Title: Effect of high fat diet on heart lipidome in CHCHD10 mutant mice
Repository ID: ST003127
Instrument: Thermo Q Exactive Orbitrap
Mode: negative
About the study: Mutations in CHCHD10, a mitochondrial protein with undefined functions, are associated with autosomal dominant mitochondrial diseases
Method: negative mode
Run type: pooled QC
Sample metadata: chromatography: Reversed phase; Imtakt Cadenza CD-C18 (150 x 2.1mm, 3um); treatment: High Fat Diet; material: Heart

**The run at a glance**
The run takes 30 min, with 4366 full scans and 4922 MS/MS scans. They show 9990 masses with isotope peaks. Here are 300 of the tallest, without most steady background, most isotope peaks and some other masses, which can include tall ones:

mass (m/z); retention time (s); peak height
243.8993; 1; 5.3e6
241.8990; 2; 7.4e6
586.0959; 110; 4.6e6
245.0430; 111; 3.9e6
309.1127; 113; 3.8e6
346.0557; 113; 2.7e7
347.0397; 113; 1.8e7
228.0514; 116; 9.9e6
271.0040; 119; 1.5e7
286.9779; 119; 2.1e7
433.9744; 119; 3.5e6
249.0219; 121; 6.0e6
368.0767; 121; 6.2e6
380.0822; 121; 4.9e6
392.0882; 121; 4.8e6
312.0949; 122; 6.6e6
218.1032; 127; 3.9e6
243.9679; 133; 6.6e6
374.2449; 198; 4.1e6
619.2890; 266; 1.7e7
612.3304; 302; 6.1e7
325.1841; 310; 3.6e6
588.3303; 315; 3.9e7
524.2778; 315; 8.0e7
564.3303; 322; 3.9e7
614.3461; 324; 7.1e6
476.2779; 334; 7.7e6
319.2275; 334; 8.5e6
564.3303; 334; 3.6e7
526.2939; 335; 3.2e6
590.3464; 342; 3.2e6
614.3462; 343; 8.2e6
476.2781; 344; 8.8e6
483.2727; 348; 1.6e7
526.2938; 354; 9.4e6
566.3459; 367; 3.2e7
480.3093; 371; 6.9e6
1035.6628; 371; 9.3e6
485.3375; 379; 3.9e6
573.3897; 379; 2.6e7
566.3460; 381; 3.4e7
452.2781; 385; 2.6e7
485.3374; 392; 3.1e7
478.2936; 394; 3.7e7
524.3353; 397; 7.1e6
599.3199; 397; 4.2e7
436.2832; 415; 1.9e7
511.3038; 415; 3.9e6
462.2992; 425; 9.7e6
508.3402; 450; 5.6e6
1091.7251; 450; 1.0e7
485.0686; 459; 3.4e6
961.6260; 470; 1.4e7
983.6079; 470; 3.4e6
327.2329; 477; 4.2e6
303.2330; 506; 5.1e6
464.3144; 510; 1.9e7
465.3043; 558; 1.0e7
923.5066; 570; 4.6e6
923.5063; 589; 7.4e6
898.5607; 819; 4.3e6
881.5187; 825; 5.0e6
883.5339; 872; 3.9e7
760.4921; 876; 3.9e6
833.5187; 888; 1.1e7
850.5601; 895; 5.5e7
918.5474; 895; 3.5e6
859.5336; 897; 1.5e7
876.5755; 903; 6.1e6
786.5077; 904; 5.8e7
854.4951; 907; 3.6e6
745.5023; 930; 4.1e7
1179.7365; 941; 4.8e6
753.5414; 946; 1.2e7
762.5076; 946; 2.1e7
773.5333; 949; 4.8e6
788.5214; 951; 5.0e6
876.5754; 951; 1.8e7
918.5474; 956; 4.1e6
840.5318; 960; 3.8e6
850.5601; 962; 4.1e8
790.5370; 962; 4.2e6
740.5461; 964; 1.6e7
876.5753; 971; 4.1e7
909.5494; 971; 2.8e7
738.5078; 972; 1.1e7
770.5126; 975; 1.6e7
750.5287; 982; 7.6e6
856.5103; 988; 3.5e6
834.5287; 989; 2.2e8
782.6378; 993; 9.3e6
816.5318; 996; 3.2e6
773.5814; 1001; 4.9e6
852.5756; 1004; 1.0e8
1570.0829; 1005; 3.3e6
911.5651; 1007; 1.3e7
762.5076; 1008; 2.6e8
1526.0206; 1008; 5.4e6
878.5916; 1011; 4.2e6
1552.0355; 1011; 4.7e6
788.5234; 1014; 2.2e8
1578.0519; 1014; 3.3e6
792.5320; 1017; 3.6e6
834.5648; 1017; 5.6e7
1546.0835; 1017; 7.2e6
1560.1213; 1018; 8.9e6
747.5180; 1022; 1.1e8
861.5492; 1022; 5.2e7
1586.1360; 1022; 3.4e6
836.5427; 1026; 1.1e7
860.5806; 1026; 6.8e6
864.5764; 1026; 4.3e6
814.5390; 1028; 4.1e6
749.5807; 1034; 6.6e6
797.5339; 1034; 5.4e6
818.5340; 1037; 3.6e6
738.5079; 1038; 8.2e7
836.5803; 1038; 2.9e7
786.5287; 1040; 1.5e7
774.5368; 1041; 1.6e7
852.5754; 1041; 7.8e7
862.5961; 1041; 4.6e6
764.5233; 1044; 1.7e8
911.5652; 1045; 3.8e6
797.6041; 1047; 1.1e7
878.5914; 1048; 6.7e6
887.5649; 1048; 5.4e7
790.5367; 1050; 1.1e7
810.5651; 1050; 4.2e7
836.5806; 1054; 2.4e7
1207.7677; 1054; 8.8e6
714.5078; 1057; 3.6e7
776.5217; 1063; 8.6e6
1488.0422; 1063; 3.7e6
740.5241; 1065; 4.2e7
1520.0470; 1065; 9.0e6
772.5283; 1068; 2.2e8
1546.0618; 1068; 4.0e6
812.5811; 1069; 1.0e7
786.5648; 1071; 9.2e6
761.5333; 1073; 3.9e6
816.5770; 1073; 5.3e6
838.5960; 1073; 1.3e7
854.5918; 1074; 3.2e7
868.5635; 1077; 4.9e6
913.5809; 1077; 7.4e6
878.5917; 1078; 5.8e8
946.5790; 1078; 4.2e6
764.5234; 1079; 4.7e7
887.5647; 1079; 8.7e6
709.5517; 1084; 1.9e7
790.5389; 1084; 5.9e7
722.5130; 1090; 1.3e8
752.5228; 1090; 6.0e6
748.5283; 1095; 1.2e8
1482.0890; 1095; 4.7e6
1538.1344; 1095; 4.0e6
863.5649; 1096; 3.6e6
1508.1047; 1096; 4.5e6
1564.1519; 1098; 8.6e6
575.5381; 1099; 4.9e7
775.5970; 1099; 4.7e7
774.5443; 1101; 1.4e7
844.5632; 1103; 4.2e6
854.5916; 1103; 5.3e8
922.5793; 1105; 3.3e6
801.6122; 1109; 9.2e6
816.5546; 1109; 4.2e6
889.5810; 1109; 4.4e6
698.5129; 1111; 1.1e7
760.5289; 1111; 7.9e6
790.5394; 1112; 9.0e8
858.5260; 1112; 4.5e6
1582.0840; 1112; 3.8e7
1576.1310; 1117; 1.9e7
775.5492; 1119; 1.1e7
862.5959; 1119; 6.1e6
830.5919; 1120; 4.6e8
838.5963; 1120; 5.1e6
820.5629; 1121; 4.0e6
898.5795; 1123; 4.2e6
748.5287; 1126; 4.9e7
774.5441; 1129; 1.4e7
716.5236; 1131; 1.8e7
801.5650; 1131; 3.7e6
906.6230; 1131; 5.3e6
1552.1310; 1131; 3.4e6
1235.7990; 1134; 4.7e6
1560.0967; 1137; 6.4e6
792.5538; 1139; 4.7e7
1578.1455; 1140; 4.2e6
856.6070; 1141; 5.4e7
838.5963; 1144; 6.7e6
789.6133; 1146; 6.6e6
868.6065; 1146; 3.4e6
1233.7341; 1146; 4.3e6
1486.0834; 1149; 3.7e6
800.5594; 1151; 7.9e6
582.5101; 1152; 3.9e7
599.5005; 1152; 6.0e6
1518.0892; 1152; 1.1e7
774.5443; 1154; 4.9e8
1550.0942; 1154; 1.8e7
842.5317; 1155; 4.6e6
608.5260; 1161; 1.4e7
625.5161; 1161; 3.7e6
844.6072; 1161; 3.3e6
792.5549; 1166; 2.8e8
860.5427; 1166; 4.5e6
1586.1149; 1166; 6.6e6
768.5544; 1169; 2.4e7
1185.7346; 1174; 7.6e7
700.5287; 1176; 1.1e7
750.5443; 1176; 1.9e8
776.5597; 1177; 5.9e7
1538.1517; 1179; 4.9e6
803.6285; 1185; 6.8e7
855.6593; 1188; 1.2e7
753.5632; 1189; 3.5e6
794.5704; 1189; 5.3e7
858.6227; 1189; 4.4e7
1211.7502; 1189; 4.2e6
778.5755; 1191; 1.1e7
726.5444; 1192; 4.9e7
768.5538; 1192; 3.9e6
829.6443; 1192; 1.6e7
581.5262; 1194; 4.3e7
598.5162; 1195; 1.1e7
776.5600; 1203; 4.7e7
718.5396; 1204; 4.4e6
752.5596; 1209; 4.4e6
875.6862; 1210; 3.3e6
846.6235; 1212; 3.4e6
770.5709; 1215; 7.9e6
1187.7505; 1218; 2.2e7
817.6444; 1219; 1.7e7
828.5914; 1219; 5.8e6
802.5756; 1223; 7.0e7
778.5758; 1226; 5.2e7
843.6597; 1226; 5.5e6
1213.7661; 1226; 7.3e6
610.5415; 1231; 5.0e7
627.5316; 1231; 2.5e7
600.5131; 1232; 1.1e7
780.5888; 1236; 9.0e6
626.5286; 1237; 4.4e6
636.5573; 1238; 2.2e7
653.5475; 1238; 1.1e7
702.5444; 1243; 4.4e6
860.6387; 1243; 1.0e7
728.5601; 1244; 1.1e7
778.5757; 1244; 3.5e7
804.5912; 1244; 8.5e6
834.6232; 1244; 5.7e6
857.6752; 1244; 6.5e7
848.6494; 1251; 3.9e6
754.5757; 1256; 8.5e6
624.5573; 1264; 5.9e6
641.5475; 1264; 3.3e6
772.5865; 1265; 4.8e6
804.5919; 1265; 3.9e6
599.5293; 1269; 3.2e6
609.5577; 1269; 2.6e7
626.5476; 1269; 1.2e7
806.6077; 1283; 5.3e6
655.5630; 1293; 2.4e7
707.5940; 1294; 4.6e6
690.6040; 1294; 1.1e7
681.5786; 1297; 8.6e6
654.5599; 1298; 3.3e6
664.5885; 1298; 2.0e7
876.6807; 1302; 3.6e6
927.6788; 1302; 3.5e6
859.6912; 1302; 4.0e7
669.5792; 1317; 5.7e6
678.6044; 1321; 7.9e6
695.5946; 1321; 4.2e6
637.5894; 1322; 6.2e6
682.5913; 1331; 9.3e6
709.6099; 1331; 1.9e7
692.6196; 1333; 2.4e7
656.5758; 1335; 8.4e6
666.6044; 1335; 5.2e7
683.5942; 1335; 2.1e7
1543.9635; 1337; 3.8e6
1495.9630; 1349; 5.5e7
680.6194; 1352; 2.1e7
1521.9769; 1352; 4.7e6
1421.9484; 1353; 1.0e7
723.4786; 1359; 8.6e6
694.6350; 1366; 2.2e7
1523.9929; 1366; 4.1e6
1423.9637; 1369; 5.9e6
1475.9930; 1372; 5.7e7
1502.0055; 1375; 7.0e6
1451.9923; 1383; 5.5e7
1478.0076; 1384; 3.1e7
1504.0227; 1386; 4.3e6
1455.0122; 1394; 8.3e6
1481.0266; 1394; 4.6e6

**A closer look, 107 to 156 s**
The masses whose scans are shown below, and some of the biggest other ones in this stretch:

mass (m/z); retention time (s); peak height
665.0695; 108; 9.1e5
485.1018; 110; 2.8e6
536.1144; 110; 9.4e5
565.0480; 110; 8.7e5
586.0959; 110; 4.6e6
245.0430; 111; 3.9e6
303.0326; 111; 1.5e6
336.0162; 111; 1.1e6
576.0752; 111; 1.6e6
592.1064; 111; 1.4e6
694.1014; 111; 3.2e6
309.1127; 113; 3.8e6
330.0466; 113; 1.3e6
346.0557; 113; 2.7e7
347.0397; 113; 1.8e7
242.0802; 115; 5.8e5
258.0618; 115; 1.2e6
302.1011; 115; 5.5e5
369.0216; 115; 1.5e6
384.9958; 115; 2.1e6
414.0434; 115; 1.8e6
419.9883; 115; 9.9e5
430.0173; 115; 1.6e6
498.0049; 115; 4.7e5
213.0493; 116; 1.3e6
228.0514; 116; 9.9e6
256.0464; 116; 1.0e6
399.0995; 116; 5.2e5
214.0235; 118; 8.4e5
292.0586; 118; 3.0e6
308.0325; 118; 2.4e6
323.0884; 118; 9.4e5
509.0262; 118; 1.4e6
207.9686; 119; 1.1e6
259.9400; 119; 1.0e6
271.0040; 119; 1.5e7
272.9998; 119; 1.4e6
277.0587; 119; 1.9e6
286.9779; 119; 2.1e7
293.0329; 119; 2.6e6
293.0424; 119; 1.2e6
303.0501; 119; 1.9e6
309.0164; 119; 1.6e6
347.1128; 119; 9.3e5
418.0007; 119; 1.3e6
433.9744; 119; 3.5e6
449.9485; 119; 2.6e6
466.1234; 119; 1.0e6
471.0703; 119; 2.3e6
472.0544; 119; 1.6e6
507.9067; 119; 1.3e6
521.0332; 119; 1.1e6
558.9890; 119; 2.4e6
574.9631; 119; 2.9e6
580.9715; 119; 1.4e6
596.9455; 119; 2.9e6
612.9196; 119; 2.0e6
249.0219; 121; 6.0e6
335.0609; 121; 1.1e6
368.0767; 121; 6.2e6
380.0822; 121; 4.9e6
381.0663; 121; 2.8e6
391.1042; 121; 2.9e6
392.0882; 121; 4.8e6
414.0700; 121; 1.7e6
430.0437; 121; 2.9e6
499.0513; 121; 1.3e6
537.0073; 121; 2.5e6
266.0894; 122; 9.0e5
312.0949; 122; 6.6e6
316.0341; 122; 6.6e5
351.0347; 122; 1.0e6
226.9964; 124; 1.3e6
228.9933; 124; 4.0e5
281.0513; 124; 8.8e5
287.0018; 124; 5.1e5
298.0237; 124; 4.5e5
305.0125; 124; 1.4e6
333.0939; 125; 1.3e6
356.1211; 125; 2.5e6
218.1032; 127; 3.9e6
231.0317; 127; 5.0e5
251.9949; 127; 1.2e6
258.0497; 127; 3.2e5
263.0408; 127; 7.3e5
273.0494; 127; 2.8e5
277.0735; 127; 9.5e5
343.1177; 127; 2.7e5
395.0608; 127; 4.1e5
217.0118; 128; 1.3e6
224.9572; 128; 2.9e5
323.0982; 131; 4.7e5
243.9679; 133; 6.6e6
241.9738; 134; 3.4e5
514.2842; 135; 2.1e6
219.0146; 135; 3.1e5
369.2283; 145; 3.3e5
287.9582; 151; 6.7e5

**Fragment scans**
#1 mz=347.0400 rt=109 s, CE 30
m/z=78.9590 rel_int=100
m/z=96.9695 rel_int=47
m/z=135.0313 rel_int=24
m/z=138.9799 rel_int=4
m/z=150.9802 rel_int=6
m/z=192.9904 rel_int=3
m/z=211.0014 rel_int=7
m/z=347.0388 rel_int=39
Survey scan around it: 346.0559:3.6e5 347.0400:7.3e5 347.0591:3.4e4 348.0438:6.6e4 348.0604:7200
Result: [M-H]- of Inosine-5'-monophosphate (C10H13N4O8P); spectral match. O=c1[nH]cnc2c1ncn2C1OC(COP(=O)(O)O)C(O)C1O.
Peak assignments: 78.9590: O3P- metaphosphate; 96.9695: H2O4P- dihydrogen phosphate; 135.0313: C5H3N4O- (*n1cnc2c(=O)[nH]cnc21); 138.9799: C2H4O5P-; 150.9802: C3H4O5P-; 192.9904: C5H6O6P-; 211.0014: C5H8O7P- (*C1OC(COP(=O)(O)O)C(O)C1O); 347.0388: precursor

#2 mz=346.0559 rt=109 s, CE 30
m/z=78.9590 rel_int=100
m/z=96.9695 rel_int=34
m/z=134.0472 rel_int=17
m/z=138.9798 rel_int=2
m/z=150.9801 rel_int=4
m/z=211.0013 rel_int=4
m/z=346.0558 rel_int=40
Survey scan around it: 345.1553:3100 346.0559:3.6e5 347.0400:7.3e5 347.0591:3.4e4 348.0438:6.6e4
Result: [M-H]-, C10H14N5O7P, Nc1ncnc2c1ncn2C1OC(COP(=O)(O)O)C(O)C1O, adenosine 5'-monophosphate [level 2] Could also be 2'-Deoxyguanosine 5'-monophosphate (Nc1nc(=O)c2ncn(C3CC(O)C(COP(=O)(O)O)O3)c2[nH]1).
Peak assignments: 78.9590: O3P-; 96.9695: H2O4P-; 134.0472: C5H4N5-; 138.9798: C2H4O5P-; 150.9801: C3H4O5P-; 211.0013: C5H8O7P-; 346.0558: precursor

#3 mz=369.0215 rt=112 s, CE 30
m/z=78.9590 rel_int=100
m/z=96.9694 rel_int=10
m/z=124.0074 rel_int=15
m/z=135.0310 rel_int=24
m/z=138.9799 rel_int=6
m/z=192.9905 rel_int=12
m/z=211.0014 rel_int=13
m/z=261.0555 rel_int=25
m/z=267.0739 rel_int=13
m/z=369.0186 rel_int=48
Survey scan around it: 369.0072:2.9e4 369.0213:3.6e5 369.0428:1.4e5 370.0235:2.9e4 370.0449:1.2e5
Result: Comes out with scan 1, and together they fit one molecule, C10H13N4O8P, as [M-H]- there and [M+Na-2H]- here. That would make the ion C10H11N4NaO8P-.
Peak assignments: 78.9590: O3P-; 96.9694: H2O4P-; 211.0014: C5H8O7P-; 267.0739: C10H11N4O5-; 369.0186: precursor

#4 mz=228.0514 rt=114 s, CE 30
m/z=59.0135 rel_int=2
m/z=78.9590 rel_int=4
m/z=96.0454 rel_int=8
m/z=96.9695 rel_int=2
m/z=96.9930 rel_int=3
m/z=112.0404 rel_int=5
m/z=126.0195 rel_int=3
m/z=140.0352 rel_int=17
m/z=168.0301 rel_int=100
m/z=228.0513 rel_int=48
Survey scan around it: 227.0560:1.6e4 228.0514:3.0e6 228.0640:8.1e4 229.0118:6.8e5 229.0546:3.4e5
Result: Ion formula C9H10NO6-; adduct and structure open. (p = 1.00).
Peak assignments: 96.0454: C5H6NO-; 112.0404: C5H6NO2-; 140.0352: C6H6NO3- (loss of C3H4O3); 168.0301: C7H6NO4- (loss of C2H4O2); 228.0513: precursor

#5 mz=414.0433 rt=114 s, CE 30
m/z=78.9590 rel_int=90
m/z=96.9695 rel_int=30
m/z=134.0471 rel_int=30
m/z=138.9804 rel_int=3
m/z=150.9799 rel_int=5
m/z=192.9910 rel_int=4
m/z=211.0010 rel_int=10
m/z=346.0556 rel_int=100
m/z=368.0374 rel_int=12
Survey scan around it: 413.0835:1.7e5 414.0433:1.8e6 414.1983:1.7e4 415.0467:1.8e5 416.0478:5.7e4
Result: Appears at about the same time as scan 2, and the two masses fit one molecule, C10H14N5O7P, as [M-H]- there and [M-H+HCOONa]- here. The ion is then C11H14N5NaO9P-.
Peak assignments: 78.9590: O3P-; 96.9695: H2O4P-; 346.0556: C10H13N5O7P- (loss of CHNaO2); 368.0374: C10H12N5NaO7P- (loss of CH2O2)

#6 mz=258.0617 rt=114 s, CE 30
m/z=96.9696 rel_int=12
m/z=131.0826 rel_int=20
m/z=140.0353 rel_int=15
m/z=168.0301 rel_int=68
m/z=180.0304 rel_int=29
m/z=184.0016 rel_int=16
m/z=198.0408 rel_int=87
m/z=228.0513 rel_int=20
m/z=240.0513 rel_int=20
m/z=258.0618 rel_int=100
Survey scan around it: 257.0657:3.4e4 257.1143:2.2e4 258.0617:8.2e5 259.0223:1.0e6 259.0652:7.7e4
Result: Ion formula C10H12NO7-; adduct and structure open. (p = 0.94).
Peak assignments: 140.0353: C6H6NO3-; 168.0301: C7H6NO4- (loss of C3H6O3); 180.0304: C8H6NO4- (loss of C2H6O3); 184.0016: C7H4O6-•; 198.0408: C8H8NO5- (loss of C2H4O2); 228.0513: C9H10NO6- (loss of CH2O); 240.0513: C10H10NO6- (loss of H2O); 258.0618: precursor

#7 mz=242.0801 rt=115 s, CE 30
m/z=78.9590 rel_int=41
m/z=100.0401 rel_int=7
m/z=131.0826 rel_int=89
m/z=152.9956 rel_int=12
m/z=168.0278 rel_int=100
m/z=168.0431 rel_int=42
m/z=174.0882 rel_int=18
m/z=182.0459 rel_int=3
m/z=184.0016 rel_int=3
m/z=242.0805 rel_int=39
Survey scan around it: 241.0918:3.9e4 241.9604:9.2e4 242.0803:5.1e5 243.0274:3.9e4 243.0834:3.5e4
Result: Ion formula C7H17NO6P-; adduct and structure open. Much of the strong signal is not assigned to this ion.

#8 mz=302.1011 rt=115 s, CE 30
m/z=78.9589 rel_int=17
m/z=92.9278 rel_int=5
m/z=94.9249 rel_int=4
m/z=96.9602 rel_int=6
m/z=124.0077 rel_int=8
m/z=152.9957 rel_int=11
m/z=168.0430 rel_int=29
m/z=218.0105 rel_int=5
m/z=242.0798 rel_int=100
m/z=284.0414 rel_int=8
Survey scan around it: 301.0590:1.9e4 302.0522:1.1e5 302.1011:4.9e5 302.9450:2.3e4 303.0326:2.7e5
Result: Ion formula C9H21NO8P-; adduct and structure open. (p = 1.00). Likely class: Organic phosphoric acids and derivatives.
Possible structures (probability): Glycero-3-phosphocholine, C[N+](C)(C)CCOP(=O)([O-])OCC(O)CO as [M+HCOO]- (28%); CN(C)CCOP(=O)(O)OCC(O)CO as [M+CH3COO]- (9%); beta-glycerylphosphocholine, C[N+](C)(C)CCOP(=O)([O-])OC(CO)CO as [M+HCOO]- (5%); not listed (58%)
Peak assignments: 78.9589: O3P-; 152.9957: C3H6O5P-; 168.0430: C4H11NO4P-; 242.0798: C7H17NO6P- (loss of C2H4O2)

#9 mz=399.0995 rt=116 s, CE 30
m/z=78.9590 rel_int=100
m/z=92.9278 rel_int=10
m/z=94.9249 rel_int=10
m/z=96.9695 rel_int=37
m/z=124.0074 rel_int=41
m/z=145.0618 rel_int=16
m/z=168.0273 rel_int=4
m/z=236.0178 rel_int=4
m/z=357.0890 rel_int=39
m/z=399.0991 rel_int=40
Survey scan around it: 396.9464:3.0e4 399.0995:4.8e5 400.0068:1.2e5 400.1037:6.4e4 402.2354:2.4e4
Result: Likely formula C13H25N2O8PS ([M-H]-, ion C13H24N2O8PS-). (p = 0.93). Likely class: Carboxylic acids and derivatives.
Possible structures for C13H25N2O8PS [M-H]- (probability): S-acetylphosphopantotheine, CC(=O)SCCNC(=O)CCNC(=O)C(O)C(C)(C)COP(=O)(O)O (45%); not listed (55%)
Peak assignments: 78.9590: O3P-; 96.9695: H2O4P-; 124.0074: C2H6NO3S-; 145.0618: C5H9N2O3-; 357.0890: C11H22N2O7PS- (loss of C2H2O); 399.0991: precursor

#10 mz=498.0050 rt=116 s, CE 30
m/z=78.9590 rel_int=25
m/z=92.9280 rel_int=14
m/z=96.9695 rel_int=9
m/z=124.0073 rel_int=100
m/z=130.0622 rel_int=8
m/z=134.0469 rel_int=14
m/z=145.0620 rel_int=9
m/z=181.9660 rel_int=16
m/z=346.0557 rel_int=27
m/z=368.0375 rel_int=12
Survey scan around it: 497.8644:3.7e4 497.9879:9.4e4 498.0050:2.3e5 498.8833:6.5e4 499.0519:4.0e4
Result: Unassigned.

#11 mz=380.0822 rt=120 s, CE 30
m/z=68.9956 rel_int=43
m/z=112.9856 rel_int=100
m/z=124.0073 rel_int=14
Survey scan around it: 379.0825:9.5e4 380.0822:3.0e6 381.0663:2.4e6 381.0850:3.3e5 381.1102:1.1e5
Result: Ion formula C12H15N5NaO8-; adduct and structure open. This ion alone may not settle the call. (p = 0.92).
Peak assignments: 68.9956: CH2NaO2-; 112.9856: C2H2NaO4-

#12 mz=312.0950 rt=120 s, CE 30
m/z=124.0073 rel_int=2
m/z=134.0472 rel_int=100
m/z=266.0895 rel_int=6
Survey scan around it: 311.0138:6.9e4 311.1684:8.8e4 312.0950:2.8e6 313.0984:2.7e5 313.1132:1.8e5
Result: Ion formula C11H14N5O6-; adduct and structure open. (p = 1.00).
Peak assignments: 134.0472: C5H4N5-; 266.0895: C10H12N5O4- (loss of CH2O2)

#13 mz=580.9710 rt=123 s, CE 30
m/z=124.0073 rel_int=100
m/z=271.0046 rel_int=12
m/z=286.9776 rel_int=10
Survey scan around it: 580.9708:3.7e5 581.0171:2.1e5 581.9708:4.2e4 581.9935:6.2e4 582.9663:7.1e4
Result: No confident match or formula.

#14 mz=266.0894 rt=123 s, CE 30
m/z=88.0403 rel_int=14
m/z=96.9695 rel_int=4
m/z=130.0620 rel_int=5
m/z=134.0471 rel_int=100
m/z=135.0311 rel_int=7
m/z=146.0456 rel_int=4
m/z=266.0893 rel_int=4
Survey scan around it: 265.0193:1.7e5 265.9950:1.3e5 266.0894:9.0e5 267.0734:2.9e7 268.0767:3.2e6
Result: Elutes with scan 12, and the two masses fit one molecule, C10H13N5O4, as [M+HCOO]- there and [M-H]- here. Tentatively Adenosine, Nc1ncnc2c1ncn2C1OC(CO)C(O)C1O (C10H13N5O4, [M-H]-). (p = 0.51).
Possible structures for C10H13N5O4 [M-H]- (probability): Adenosine, Nc1ncnc2c1ncn2C1OC(CO)C(O)C1O (51%); 4-(6-aminopurin-9-yl)-2-(hydroxymethyl)oxolane-3,4-diol, Nc1ncnc2c1ncn2C1(O)COC(CO)C1O (4%); not listed (45%)
Peak assignments: 88.0403: C3H6NO2-; 130.0620: C4H8N3O2-; 134.0471: C5H4N5-; 135.0311: C5H3N4O-; 266.0893: precursor

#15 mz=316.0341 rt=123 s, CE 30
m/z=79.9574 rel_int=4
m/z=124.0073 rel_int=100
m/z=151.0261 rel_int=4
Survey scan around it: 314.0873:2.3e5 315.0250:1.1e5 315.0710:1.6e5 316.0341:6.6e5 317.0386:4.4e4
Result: Candidate ion formulas, none certain: C10H11N3O7P- 0.53; C8H14NO10S- 0.15. Top candidate: [M-H]- of C10H12N3O7P.

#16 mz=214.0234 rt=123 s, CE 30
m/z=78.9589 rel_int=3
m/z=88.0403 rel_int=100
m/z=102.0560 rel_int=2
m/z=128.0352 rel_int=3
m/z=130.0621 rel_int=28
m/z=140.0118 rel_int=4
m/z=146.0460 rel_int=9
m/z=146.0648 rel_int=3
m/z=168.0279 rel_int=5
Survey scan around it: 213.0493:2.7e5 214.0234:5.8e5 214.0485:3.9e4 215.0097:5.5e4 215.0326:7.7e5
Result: Candidate ion formulas, none certain: C3H9N3O6P- 0.12.

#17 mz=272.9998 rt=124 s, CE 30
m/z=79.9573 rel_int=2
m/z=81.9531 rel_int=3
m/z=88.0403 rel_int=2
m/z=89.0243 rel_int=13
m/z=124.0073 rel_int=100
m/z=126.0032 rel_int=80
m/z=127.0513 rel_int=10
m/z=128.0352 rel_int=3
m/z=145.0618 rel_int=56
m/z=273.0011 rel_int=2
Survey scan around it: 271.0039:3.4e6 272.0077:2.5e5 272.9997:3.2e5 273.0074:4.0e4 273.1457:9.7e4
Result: No confident match or formula.

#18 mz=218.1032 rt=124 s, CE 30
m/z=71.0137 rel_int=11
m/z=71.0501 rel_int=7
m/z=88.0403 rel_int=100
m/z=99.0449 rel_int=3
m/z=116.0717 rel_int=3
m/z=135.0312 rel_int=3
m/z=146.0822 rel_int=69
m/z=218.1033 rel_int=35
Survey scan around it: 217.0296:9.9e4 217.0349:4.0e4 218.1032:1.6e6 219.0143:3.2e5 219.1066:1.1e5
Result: [M-H]- of pantothenic acid (C9H17NO5); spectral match. CC(C)(CO)C(O)C(=O)NCCC(=O)O. Belongs to Organic oxygen compounds / Organooxygen compounds.
Peak assignments: 71.0137: C3H3O2-; 71.0501: C4H7O- (*C(C)(C)CO); 88.0403: C3H6NO2-; 99.0449: C5H7O2-; 116.0717: C5H10NO2-; 146.0822: C6H12NO3- (*NC(=O)C(O)C(C)(C)CO); 218.1033: precursor

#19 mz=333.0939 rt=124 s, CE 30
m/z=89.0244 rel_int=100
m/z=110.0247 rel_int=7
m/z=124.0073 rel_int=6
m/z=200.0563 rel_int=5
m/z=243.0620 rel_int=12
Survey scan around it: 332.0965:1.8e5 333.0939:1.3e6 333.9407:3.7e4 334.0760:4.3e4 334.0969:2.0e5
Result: Best ion formula, uncertain: C12H17N2O9-. (p = 0.60).
Peak assignments: 89.0244: C3H5O3-; 110.0247: C5H4NO2-; 200.0563: C8H10NO5-; 243.0620: C9H11N2O6- (loss of C3H6O3)

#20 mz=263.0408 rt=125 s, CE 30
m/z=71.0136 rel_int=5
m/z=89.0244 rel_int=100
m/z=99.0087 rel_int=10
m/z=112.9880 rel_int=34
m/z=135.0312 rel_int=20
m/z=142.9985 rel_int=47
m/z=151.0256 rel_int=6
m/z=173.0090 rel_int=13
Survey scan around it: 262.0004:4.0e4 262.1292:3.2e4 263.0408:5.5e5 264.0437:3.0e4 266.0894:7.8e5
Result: Ion formula C9H11O9-; adduct and structure open. (p = 0.96).
Possible structures for C9H12O9 [M-H]- (probability): CC(O)C(=O)OC(O)(CO)C1OC(=O)C(O)=C1O (7%); CC(O)C(=O)OC1(CO)OC(=O)C(CO)OC1=O (7%); not listed (86%)
Peak assignments: 71.0136: C3H3O2-; 89.0244: C3H5O3-; 99.0087: C4H3O3-; 112.9880: C4HO4-; 142.9985: C5H3O5-; 151.0256: C4H7O6-; 173.0090: C6H5O6- (loss of C3H6O3)

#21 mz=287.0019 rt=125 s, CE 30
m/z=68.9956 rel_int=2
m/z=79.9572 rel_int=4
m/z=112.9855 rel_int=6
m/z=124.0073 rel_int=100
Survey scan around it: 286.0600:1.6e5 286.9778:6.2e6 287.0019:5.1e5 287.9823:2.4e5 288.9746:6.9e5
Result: Best ion formula, uncertain: C8H8NaO10-. This ion alone may not settle the call. Much of the strong signal is not assigned to this ion. The spectrum may be mixed.

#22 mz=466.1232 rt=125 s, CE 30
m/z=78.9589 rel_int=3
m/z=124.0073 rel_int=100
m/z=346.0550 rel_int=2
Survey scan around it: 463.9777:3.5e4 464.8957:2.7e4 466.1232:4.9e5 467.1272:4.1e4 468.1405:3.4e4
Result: Candidate ion formulas, none certain: C16H25N3O11P- 0.86. Top candidate: [M-H]- of C16H26N3O11P.

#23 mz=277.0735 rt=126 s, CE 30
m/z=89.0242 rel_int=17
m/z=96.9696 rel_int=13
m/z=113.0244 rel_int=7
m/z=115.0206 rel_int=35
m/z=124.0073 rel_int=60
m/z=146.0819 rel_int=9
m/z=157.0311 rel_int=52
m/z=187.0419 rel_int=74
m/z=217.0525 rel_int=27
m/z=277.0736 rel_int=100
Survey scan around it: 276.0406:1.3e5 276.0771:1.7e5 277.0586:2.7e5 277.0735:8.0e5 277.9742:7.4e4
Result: Neutral losses: C2H4O2 to 217.0525, C6H10O5 to 115.0206.

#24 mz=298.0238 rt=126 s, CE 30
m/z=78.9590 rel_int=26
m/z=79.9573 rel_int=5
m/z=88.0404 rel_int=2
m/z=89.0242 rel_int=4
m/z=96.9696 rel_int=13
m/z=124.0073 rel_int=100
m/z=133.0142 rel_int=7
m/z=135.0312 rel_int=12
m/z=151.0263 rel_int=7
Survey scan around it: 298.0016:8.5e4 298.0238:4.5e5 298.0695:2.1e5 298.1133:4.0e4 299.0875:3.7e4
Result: Candidate ion formulas, none certain: C8H12NO9S- 0.25.

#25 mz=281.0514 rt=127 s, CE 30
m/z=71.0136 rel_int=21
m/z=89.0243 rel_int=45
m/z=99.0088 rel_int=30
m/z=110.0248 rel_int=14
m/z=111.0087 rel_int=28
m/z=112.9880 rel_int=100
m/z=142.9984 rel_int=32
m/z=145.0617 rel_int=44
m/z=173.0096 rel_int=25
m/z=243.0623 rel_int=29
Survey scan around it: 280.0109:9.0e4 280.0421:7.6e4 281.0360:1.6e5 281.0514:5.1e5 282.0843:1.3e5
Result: Best ion formula, uncertain: C9H13O10-. (p = 0.69).
Possible structures for C9H14O10 [M-H]- (probability): 2,3,5-trihydroxy-4-(2-hydroxypropanoyloxy)hexanedioic acid, CC(O)C(=O)OC(C(O)C(=O)O)C(O)C(O)C(=O)O (6%); O=C(O)CC(O)(CC(=O)OC(O)C(O)CO)C(=O)O (4%); O=C(O)C(C(=O)O)C1(O)OC(CO)C(O)C(O)C1O (in silico) (3%); not listed (87%)
Peak assignments: 71.0136: C3H3O2-; 89.0243: C3H5O3-; 99.0088: C4H3O3-; 111.0087: C5H3O3-; 112.9880: C4HO4-; 142.9984: C5H3O5-; 173.0096: C6H5O6-

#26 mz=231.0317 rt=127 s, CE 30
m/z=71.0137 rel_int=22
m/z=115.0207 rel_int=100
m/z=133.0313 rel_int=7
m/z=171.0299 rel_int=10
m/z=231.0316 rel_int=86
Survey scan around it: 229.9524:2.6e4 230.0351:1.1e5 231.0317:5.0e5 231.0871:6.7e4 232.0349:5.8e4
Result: Unknown.

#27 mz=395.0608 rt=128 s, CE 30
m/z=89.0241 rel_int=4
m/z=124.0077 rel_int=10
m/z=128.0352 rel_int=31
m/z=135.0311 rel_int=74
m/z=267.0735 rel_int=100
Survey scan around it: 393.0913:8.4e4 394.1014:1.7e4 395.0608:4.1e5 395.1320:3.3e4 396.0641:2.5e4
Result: Unassigned.

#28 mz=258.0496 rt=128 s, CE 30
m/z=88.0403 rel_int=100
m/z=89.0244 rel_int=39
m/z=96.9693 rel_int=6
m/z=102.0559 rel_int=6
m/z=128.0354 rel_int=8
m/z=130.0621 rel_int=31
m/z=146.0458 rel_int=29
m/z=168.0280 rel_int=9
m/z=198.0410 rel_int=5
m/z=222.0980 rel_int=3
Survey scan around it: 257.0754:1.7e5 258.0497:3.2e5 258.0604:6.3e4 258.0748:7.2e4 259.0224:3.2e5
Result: No confident match or formula.

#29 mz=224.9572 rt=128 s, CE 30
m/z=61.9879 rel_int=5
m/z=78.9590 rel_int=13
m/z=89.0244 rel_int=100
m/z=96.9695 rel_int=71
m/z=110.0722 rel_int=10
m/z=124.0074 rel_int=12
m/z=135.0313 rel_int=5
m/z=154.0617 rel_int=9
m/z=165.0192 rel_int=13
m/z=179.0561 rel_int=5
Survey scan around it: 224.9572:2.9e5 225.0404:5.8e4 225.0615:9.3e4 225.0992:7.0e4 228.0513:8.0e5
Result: No annotation.

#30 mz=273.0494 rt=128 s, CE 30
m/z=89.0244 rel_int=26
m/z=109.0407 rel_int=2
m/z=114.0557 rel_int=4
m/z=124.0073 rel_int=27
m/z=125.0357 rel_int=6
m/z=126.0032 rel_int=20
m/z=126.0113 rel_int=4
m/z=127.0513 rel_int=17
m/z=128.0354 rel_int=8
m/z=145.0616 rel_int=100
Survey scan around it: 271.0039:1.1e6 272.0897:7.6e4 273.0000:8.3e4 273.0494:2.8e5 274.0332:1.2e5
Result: Candidate ion formulas, none certain: C6H14N2O8P- 0.80. Top candidate: [M-H]- of C6H15N2O8P. If C6H14N2O8P-: assigned product ions: 145.0616 C5H9N2O3-, 128.0354 C5H6NO3-, 127.0513 C5H7N2O2-, 125.0357 C5H5N2O2-, 89.0244 C3H5O3-.

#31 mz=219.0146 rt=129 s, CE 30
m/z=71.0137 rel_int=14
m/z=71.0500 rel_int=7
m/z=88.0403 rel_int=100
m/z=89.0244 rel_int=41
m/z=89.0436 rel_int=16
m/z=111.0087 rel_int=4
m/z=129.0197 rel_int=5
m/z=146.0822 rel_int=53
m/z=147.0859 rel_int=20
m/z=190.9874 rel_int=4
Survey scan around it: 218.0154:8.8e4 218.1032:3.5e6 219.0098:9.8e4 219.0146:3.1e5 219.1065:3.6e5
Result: Ion formula C7H7O8-; adduct and structure open. A better scan would help confirm this. Much of the strong signal is not assigned to this ion. The spectrum may be mixed.

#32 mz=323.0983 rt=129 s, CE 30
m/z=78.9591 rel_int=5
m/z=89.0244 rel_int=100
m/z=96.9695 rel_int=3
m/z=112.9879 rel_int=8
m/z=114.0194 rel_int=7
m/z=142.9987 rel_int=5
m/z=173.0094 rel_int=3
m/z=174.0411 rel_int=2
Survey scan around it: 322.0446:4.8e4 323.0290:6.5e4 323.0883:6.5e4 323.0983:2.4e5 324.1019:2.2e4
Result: Ion formula C12H19O10-; adduct and structure open. (p = 0.97).
Peak assignments: 89.0244: C3H5O3-; 112.9879: C4HO4-; 142.9987: C5H3O5-

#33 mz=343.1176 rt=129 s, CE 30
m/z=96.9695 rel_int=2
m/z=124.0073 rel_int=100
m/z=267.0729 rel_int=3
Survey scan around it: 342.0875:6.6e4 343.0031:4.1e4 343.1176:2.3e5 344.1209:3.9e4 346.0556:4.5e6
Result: Candidate ion formulas, none certain: C13H20N4O5P- 0.20.

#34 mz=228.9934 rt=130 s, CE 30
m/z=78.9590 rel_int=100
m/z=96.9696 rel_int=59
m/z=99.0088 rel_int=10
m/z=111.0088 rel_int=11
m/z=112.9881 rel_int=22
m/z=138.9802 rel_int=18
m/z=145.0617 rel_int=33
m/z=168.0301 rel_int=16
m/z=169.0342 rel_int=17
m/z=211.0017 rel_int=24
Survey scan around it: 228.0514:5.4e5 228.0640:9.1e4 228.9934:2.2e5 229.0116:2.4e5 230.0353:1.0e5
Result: Likely formula C6H9ClO7 ([M-H]-, ion C6H8ClO7-). The selected precursor is its M+2 isotope peak. (p = 0.74) The spectrum may be mixed.

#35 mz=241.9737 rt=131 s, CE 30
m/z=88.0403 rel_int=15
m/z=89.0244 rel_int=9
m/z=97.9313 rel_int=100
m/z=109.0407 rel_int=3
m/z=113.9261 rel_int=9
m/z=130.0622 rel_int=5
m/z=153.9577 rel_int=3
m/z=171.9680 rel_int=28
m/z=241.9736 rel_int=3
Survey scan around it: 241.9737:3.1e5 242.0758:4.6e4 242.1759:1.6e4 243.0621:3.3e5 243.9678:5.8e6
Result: Likely inorganic or metal-containing ion. (p = 0.80)

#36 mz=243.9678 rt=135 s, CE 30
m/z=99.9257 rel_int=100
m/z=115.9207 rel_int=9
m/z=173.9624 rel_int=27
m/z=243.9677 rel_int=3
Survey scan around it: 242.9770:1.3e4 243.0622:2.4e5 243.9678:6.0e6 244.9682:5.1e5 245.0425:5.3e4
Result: Likely inorganic or metal-containing ion. (p = 0.80)

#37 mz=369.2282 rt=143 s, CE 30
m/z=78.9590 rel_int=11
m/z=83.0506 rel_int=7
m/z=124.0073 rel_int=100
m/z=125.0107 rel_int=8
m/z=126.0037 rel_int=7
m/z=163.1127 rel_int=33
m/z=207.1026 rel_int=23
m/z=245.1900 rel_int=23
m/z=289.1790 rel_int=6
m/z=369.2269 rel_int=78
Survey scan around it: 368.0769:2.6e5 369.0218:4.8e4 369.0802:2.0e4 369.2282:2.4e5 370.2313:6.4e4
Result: Best ion formula, uncertain: C20H33O6-. The call may need more than this one scan.

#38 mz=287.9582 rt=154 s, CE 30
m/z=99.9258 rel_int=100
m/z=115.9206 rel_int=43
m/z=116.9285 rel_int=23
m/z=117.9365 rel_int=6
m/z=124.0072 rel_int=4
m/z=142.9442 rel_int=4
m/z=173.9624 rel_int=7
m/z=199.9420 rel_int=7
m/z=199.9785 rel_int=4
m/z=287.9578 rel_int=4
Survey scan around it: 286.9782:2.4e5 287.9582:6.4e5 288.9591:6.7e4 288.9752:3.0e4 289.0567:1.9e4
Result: Likely inorganic or metal-containing ion. (p = 0.80)

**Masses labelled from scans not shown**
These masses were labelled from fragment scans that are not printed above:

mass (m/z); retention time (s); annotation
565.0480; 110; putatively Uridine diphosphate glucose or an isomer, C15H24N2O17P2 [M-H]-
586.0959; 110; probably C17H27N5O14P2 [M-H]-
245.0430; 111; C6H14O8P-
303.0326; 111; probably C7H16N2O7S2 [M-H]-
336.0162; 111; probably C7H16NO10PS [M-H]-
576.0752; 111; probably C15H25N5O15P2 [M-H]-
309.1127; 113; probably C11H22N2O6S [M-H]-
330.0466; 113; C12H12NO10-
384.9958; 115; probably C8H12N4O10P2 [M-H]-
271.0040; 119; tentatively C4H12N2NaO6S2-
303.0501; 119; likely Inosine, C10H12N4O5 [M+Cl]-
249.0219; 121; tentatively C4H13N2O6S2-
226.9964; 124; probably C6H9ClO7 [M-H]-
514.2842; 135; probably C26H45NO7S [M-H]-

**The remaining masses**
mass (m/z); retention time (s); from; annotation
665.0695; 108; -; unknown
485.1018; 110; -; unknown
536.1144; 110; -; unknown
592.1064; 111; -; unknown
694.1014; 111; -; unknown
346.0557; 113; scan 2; putatively adenosine 5'-monophosphate or an isomer, C10H14N5O7P [M-H]-
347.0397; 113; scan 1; putatively Inosine-5'-monophosphate, C10H13N4O8P [M-H]-
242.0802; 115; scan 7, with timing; C7H17NO6P-, probably an in-source fragment of the molecule that gives 302.1011 (C9H21NO8P-)
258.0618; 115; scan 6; C10H12NO7-
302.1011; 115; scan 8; C9H21NO8P-
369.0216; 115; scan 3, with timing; probably [M+Na-2H]- of the molecule that gives 347.0397 (putatively Inosine-5'-monophosphate)
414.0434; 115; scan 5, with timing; probably [M-H+HCOONa]- of the molecule that gives 346.0557 (putatively adenosine 5'-monophosphate or an isomer)
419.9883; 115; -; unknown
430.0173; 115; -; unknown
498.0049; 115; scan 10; unknown
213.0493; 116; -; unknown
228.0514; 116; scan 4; C9H10NO6-
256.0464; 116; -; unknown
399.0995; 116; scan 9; probably C13H25N2O8PS [M-H]-
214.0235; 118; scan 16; unknown
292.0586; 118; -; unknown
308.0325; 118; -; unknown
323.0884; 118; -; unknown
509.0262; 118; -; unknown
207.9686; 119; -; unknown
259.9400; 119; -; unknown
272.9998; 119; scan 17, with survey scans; probably an isotope peak of 271.0040
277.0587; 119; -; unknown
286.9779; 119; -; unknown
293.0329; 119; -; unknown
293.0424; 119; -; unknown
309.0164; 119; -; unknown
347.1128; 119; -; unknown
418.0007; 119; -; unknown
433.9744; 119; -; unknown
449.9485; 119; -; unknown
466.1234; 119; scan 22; unknown
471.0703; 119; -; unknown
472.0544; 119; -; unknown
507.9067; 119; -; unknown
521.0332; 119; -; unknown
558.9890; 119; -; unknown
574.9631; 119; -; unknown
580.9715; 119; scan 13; unknown
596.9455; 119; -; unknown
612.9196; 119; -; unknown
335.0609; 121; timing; probably [M-H+HCOONa]- of the molecule that gives 303.0501 (likely Inosine)
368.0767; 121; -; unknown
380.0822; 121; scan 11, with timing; probably C12H15N5NaO8-, though it may just be [M+CF3COO]- of the molecule that gives 266.0894 (tentatively Adenosine)
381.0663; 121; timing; probably [M+CF3COO]- of the molecule that gives 303.0501 (likely Inosine)
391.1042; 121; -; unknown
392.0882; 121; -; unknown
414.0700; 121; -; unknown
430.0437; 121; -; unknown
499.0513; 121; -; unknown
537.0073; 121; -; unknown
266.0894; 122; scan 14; tentatively Adenosine, C10H13N5O4 [M-H]-
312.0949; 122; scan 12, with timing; probably [M+HCOO]- of the molecule that gives 266.0894 (tentatively Adenosine)
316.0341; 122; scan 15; unknown
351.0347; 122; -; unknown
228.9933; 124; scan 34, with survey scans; probably an isotope peak of 226.9964
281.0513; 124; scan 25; tentatively C9H13O10-
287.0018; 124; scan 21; tentatively C8H8NaO10- (the spectrum may be mixed)
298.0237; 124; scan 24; unknown
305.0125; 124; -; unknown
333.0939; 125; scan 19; tentatively C12H17N2O9-
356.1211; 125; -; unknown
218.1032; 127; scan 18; putatively pantothenic acid, C9H17NO5 [M-H]-
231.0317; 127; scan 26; unknown
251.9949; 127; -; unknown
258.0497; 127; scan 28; unknown
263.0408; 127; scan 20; C9H11O9-
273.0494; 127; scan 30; unknown
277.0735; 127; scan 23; unknown
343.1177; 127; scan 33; unknown
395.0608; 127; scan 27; unknown
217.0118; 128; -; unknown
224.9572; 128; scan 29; unknown
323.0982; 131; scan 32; C12H19O10-
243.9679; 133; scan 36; probably an inorganic or metal-containing ion
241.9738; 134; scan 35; probably an inorganic or metal-containing ion
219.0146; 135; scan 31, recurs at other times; probably C7H7O8- (the spectrum may be mixed) (perhaps background, or a peak's tail)
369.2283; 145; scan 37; tentatively C20H33O6-
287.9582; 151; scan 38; probably an inorganic or metal-containing ion

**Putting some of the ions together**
- At 113 s, 2 masses probably come from one molecule, putatively adenosine 5'-monophosphate or an isomer (C10H14N5O7P): 346.0557 [M-H]- and 414.0434 [M-H+HCOONa]-.
- At 113 s, 2 masses probably come from one molecule, putatively Inosine-5'-monophosphate (C10H13N4O8P): 347.0397 [M-H]- and 369.0216 [M+Na-2H]-.
- At 119 s, 3 masses probably come from one molecule, likely Inosine (C10H12N4O5): 303.0501 [M+Cl]-, 335.0609 [M-H+HCOONa]- and 381.0663 [M+CF3COO]-.
- At 122 s, 2 masses probably come from one molecule, tentatively Adenosine (C10H13N5O4): 266.0894 [M-H]- and 312.0949 [M+HCOO]-.